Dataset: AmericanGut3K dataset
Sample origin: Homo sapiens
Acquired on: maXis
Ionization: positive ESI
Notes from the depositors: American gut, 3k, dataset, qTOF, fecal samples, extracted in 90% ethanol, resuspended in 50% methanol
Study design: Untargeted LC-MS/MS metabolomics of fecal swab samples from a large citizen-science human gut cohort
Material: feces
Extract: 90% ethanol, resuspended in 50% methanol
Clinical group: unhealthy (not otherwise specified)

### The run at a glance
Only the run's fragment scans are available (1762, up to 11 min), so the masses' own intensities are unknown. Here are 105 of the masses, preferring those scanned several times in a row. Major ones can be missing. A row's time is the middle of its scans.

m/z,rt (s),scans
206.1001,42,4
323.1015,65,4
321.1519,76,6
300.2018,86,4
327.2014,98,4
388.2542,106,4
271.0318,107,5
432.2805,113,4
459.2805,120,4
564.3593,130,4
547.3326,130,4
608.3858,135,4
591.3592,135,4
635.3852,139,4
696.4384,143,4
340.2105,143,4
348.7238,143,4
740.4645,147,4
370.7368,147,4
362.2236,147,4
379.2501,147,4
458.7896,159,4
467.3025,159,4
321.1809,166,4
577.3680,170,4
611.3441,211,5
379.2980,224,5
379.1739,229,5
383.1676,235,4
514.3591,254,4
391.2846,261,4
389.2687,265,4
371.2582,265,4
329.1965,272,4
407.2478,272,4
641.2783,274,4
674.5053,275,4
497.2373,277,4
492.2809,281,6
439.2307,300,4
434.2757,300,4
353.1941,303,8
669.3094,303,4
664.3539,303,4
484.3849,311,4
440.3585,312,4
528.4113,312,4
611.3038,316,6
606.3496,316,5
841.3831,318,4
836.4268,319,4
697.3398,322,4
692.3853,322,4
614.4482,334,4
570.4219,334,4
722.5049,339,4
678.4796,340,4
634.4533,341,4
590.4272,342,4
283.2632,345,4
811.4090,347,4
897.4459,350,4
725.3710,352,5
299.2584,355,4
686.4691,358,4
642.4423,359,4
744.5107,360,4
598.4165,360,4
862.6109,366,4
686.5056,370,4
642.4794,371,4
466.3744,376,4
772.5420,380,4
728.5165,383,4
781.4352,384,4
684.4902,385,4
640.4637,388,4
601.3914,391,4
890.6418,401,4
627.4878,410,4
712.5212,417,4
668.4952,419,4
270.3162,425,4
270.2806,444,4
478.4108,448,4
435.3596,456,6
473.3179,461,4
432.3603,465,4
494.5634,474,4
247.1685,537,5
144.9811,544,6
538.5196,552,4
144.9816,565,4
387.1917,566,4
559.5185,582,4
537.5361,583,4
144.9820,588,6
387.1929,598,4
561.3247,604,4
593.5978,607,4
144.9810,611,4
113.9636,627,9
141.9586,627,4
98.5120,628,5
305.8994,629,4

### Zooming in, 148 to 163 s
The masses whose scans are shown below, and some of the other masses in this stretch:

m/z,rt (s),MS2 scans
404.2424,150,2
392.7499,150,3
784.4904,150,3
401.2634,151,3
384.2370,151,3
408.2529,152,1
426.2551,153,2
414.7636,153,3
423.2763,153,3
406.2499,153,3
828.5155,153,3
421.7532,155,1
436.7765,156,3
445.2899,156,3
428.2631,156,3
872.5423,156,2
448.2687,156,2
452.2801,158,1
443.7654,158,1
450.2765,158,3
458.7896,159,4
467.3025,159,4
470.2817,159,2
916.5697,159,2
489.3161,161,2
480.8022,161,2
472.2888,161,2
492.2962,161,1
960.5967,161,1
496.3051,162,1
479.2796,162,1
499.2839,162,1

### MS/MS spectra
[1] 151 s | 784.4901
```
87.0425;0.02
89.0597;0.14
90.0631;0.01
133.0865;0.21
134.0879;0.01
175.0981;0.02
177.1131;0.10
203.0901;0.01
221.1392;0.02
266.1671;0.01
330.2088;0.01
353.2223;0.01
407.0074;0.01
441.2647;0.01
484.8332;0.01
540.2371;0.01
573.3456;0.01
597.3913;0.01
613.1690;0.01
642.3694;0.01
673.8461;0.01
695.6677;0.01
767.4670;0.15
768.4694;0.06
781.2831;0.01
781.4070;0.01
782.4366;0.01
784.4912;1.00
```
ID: Small ions: 89.0597 C4H9O2+. Formula: undetermined. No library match.

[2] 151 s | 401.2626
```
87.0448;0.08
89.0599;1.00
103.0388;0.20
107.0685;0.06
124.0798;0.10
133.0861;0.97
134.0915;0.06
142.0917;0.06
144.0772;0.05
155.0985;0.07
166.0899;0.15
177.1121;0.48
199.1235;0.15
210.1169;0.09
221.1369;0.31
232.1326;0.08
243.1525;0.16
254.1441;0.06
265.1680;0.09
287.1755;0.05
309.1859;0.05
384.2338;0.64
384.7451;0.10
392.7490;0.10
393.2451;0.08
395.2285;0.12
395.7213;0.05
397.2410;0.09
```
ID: Losses from the precursor: NH3 to 384.2338. Small ions: 103.0388 C4H7O3+, 89.0599 C4H9O2+, 87.0448 C4H7O2+. Candidate ion formulas, none certain: C18H38N2NaO6+, score 0.20. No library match.

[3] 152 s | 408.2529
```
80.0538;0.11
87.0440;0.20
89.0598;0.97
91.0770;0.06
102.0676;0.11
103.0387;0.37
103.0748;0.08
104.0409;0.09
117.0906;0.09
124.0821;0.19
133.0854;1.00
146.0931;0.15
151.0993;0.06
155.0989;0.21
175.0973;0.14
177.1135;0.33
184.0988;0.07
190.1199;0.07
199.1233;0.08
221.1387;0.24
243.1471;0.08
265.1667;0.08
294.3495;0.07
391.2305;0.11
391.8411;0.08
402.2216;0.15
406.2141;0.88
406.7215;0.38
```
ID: Small ions: 103.0387 C4H7O3+, 89.0598 C4H9O2+, 87.0440 C4H7O2+. Formula: undetermined. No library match.

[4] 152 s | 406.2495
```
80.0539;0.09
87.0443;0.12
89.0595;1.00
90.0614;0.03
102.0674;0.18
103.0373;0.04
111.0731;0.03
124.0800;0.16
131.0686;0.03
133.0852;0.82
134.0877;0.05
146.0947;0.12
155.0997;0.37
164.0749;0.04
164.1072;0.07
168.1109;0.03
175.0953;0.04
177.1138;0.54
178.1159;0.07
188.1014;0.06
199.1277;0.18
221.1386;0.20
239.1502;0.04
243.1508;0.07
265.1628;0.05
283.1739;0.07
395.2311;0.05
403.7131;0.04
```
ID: Small ions: 164.1072 C10H14NO+, 89.0595 C4H9O2+, 87.0443 C4H7O2+. Formula: undetermined. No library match.

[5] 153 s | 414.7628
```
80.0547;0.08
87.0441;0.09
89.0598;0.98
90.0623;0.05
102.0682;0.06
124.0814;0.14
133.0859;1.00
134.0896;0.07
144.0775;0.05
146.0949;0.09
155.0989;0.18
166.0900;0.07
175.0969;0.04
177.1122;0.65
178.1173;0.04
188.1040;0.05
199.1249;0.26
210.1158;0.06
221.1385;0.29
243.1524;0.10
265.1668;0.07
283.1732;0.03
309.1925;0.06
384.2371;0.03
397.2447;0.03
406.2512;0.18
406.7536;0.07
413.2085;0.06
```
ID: Small ions: 89.0598 C4H9O2+, 87.0441 C4H7O2+. Formula: undetermined. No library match.

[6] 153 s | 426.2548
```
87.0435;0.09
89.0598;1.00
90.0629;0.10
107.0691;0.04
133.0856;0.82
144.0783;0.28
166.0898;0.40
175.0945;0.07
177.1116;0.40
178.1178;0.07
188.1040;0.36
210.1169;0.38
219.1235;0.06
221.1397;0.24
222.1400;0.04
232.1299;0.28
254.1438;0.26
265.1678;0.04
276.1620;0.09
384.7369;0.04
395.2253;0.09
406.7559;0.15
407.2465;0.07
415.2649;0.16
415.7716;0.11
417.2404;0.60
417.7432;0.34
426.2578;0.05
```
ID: Small ions: 89.0598 C4H9O2+, 87.0435 C4H7O2+. Formula: undetermined. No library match.

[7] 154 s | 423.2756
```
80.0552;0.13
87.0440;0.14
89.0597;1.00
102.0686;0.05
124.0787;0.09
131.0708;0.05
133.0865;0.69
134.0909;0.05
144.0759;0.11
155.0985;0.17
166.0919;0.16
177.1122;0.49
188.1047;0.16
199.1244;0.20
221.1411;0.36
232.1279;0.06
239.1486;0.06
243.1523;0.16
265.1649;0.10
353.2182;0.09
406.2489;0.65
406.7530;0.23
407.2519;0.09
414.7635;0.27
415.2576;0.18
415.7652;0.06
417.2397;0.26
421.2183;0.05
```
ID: Losses from the precursor: NH3 to 406.2489. Small ions: 144.0759 C5H10N3O2+, 131.0708 C6H11O3+, 89.0597 C4H9O2+, 87.0440 C4H7O2+. Formula: undetermined. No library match.

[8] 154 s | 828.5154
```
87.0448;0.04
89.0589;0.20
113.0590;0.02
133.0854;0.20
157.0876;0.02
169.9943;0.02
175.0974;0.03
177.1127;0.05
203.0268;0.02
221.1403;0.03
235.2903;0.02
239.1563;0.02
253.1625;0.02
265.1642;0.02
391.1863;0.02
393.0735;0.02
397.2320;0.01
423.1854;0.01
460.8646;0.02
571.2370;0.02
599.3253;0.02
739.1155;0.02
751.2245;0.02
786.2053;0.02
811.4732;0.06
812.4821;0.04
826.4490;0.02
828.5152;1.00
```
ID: [M+NH4]+ of C36H74O19, probably OCCOCCOCCOCCOCCOCCOCCOCCOCCOCCOCCOCCOCCOCCOCCOCCOCCOCCO.
Ranked candidates for C36H74O19 [M+NH4]+: OCCOCCOCCOCCOCCOCCOCCOCCOCCOCCOCCOCCOCCOCCOCCOCCOCCOCCO (0.71); other (0.29)
Peaks: 87.0448 C4H7O2+; 89.0589 C4H9O2+ (piece *CCOCCO); 113.0590 C6H9O2+; 221.1403 C13H19NO2+•; 253.1625 C11H25O6+ (piece *COCCOCCOCCOCCOCCO); 265.1642 C12H25O6+ (piece *CCOCCOCCOCCOCCOCCO); 423.1854 C18H31O11+; 812.4821 C35H74NO19+ (loss of CH4); 828.5152 C36H78NO19+ precursor

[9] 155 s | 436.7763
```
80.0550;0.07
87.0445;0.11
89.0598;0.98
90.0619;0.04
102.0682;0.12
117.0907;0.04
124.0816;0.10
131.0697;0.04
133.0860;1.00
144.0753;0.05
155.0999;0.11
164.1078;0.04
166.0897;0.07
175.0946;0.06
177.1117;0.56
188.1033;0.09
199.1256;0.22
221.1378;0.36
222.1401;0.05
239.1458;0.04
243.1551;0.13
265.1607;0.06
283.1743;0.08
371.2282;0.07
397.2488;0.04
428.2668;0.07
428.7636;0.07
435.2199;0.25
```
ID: Small ions: 89.0598 C4H9O2+, 87.0445 C4H7O2+. Formula: undetermined. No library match.

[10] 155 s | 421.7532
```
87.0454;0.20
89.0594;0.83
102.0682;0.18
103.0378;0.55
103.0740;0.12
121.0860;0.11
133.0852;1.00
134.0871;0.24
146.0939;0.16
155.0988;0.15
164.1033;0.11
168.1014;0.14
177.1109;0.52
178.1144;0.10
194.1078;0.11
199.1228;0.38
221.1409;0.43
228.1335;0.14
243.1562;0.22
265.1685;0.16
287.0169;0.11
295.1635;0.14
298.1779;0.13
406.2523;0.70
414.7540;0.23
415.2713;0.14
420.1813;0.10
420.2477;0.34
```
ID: Small ions: 121.0860 C5H13O3+, 103.0378 C4H7O3+, 89.0594 C4H9O2+. Formula: undetermined. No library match.

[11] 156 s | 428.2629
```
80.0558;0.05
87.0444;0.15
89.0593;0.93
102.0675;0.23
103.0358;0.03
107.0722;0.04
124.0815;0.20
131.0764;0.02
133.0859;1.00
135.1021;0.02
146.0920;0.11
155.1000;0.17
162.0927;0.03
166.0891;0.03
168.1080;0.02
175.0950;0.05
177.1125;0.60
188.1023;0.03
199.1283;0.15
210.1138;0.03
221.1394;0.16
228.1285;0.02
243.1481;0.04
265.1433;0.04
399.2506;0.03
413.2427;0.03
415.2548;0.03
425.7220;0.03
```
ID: Best ion formula, uncertain: C22H38NO7+. The call may need more than this one scan.
Peaks: 87.0444 C4H7O2+; 89.0593 C4H9O2+; 175.0950 C8H15O4+; 221.1394 C13H19NO2+•

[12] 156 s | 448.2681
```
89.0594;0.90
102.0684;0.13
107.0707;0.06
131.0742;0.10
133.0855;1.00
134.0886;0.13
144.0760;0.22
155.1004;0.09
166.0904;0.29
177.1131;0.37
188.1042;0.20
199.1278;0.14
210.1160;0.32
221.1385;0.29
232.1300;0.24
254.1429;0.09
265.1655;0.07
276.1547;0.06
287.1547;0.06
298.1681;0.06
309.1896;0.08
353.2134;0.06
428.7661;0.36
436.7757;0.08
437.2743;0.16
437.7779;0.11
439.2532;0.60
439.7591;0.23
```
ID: Small ions: 144.0760 C5H10N3O2+, 107.0707 C4H11O3+, 89.0594 C4H9O2+. Formula: undetermined. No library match.

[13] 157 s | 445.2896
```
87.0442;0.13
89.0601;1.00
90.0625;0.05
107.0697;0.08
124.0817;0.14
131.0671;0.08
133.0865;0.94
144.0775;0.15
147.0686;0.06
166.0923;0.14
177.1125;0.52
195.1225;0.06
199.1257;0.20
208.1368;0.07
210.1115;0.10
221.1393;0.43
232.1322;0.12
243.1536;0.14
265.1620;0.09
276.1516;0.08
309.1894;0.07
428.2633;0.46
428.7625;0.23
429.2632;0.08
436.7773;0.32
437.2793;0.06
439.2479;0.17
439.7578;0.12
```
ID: Losses from the precursor: NH3 to 428.2633. Small ions: 107.0697 C4H11O3+, 89.0601 C4H9O2+, 87.0442 C4H7O2+. Formula: undetermined. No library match.

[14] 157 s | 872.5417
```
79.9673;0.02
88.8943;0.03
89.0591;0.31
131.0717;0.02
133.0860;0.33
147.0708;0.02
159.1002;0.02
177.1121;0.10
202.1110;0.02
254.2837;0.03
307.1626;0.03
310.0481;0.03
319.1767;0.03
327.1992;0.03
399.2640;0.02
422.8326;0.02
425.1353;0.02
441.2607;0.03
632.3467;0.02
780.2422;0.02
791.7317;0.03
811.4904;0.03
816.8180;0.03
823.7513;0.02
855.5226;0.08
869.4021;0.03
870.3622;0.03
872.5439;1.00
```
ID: [M+NH4]+ of C38H78O20, probably OCCOCCOCCOCCOCCOCCOCCOCCOCCOCCOCCOCCOCCOCCOCCOCCOCCOCCOCCO. Likely class: Organooxygen compounds.
Ranked candidates for C38H78O20 [M+NH4]+: OCCOCCOCCOCCOCCOCCOCCOCCOCCOCCOCCOCCOCCOCCOCCOCCOCCOCCOCCO (0.72); other (0.28)
Peaks: 89.0591 C4H9O2+ (piece *CCOCCO); 254.2837 C17H36N+; 327.1992 C14H31O8+ (piece *OCCOCCOCCOCCOCCOCCOCCO); 441.2607 C27H37O5+; 811.4904 C36H75O19+ (loss of C2H7NO); 872.5439 C38H82NO20+ precursor

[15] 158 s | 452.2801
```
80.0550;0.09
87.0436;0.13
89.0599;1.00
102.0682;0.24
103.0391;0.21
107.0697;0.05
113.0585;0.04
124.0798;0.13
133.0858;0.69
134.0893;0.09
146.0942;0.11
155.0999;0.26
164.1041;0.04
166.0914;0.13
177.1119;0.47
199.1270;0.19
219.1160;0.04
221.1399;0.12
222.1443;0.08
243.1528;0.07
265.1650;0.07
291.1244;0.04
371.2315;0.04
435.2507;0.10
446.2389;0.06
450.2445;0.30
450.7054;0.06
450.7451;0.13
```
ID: Losses from the precursor: NH3 to 435.2507. Small ions: 103.0391 C4H7O3+, 89.0599 C4H9O2+, 87.0436 C4H7O2+. Candidate ion formulas, none certain: C20H42N3O6S+, score 0.09. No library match.

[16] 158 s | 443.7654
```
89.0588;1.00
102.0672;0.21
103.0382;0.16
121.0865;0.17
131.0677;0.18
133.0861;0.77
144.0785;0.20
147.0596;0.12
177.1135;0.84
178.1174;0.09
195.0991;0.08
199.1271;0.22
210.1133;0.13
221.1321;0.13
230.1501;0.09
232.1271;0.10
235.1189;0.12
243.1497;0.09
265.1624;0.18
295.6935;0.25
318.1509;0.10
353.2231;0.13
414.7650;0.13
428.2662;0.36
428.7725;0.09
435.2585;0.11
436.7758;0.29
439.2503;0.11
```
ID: Small ions: 121.0865 C5H13O3+, 103.0382 C4H7O3+, 89.0588 C4H9O2+. Formula: undetermined. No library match.

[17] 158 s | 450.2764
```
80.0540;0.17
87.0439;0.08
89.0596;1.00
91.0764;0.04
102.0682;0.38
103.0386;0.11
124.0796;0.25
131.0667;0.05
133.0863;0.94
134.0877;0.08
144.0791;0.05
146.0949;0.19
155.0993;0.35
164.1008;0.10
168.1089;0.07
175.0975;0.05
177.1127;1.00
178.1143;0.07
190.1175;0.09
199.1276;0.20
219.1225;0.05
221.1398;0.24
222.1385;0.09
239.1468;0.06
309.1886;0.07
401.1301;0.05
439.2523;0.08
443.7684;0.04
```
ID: Small ions: 103.0386 C4H7O3+, 89.0596 C4H9O2+, 87.0439 C4H7O2+. Formula: undetermined. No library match.

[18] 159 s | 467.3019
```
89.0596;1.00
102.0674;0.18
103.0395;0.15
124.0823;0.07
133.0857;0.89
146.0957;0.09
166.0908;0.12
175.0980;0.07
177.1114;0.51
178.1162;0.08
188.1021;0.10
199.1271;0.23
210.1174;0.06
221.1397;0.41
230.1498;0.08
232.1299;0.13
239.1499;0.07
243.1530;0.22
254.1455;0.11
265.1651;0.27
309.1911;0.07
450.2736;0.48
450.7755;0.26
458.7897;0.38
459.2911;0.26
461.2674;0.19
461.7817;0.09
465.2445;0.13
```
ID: Losses from the precursor: NH3 to 450.2736. Small ions: 146.0957 C10H12N+, 103.0395 C4H7O3+, 89.0596 C4H9O2+. Formula: undetermined. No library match.

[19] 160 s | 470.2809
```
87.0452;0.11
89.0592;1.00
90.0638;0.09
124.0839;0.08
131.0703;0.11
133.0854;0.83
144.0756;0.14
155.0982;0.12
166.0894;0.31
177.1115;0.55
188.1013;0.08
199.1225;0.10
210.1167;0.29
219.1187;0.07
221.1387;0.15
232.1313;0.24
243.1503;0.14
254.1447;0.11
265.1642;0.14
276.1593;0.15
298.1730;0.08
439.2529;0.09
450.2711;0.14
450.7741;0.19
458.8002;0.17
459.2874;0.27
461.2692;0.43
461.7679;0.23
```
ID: Small ions: 144.0756 C5H10N3O2+, 131.0703 C6H11O3+, 89.0592 C4H9O2+. Formula: undetermined. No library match.

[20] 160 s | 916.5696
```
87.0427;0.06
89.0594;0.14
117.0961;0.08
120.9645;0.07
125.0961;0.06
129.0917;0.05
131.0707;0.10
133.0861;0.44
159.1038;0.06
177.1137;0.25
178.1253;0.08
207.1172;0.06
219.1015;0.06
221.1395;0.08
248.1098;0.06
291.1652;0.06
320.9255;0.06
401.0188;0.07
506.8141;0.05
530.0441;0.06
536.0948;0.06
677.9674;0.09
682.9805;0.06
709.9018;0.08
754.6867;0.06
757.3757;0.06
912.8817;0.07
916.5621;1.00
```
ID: Best ion formula, uncertain: C40H86NO21+.
Peaks: 89.0594 C4H9O2+; 125.0961 C8H13O+; 129.0917 C7H13O2+; 131.0707 C6H11O3+; 159.1038 C11H13N+•; 207.1172 C16H15+; 219.1015 C13H15O3+; 221.1395 C13H19NO2+•; 401.0188 C11H13O16+; 916.5621 C40H86NO21+ precursor

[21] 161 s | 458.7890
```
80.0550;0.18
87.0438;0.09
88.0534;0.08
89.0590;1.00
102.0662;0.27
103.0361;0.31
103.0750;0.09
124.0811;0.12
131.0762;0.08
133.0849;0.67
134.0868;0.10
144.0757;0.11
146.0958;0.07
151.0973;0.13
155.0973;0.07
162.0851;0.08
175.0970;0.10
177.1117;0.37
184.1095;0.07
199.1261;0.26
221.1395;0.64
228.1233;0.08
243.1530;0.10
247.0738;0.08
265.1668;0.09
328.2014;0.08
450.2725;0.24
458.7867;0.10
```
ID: Small ions: 146.0958 C10H12N+, 144.0757 C5H10N3O2+, 89.0590 C4H9O2+, 87.0438 C4H7O2+. Formula: undetermined. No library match.

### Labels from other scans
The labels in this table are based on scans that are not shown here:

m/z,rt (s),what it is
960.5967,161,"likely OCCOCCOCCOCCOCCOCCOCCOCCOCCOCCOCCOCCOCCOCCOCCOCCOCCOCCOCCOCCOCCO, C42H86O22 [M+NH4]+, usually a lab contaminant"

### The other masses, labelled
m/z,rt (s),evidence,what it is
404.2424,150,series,"probably a PEG-type polymer or detergent, one of a series 44.026 Da apart in neutral mass"
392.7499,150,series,"probably a PEG-type polymer or detergent, one of a series 44.026 Da apart in neutral mass"
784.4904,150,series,"probably a PEG-type polymer or detergent, one of a series 44.026 Da apart in neutral mass"
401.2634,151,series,"probably a PEG-type polymer or detergent, one of a series 44.026 Da apart in neutral mass"
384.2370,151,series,"probably a PEG-type polymer or detergent, one of a series 44.026 Da apart in neutral mass"
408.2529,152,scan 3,unlabelled
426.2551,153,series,"probably a PEG-type polymer or detergent, one of a series 44.026 Da apart in neutral mass"
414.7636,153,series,"probably a PEG-type polymer or detergent, one of a series 44.026 Da apart in neutral mass"
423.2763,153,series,"probably a PEG-type polymer or detergent, one of a series 44.026 Da apart in neutral mass"
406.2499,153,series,"probably a PEG-type polymer or detergent, one of a series 44.026 Da apart in neutral mass"
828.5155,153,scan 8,"likely OCCOCCOCCOCCOCCOCCOCCOCCOCCOCCOCCOCCOCCOCCOCCOCCOCCOCCO, C36H74O19 [M+NH4]+, usually a lab contaminant"
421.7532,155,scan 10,unlabelled
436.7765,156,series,"probably a PEG-type polymer or detergent, one of a series 44.026 Da apart in neutral mass"
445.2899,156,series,"probably a PEG-type polymer or detergent, one of a series 44.026 Da apart in neutral mass"
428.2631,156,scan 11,"tentatively C22H38NO7+, in a PEG-type series, so probably a contaminant"
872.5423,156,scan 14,"likely OCCOCCOCCOCCOCCOCCOCCOCCOCCOCCOCCOCCOCCOCCOCCOCCOCCOCCOCCO, C38H78O20 [M+NH4]+, usually a lab contaminant"
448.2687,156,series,"probably a PEG-type polymer or detergent, one of a series 44.026 Da apart in neutral mass"
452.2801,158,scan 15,unlabelled
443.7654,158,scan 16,unlabelled
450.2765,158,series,"probably a PEG-type polymer or detergent, one of a series 44.026 Da apart in neutral mass"
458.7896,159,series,"probably a PEG-type polymer or detergent, one of a series 44.026 Da apart in neutral mass"
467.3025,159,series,"probably a PEG-type polymer or detergent, one of a series 44.026 Da apart in neutral mass"
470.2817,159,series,"probably a PEG-type polymer or detergent, one of a series 44.026 Da apart in neutral mass"
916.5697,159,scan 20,"tentatively C40H86NO21+, in a PEG-type series, so probably a contaminant"
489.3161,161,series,"probably a PEG-type polymer or detergent, one of a series 44.026 Da apart in neutral mass"
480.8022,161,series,"probably a PEG-type polymer or detergent, one of a series 44.026 Da apart in neutral mass"
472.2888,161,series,"probably a PEG-type polymer or detergent, one of a series 44.026 Da apart in neutral mass"
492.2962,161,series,"probably a PEG-type polymer or detergent, one of a series 44.026 Da apart in neutral mass"
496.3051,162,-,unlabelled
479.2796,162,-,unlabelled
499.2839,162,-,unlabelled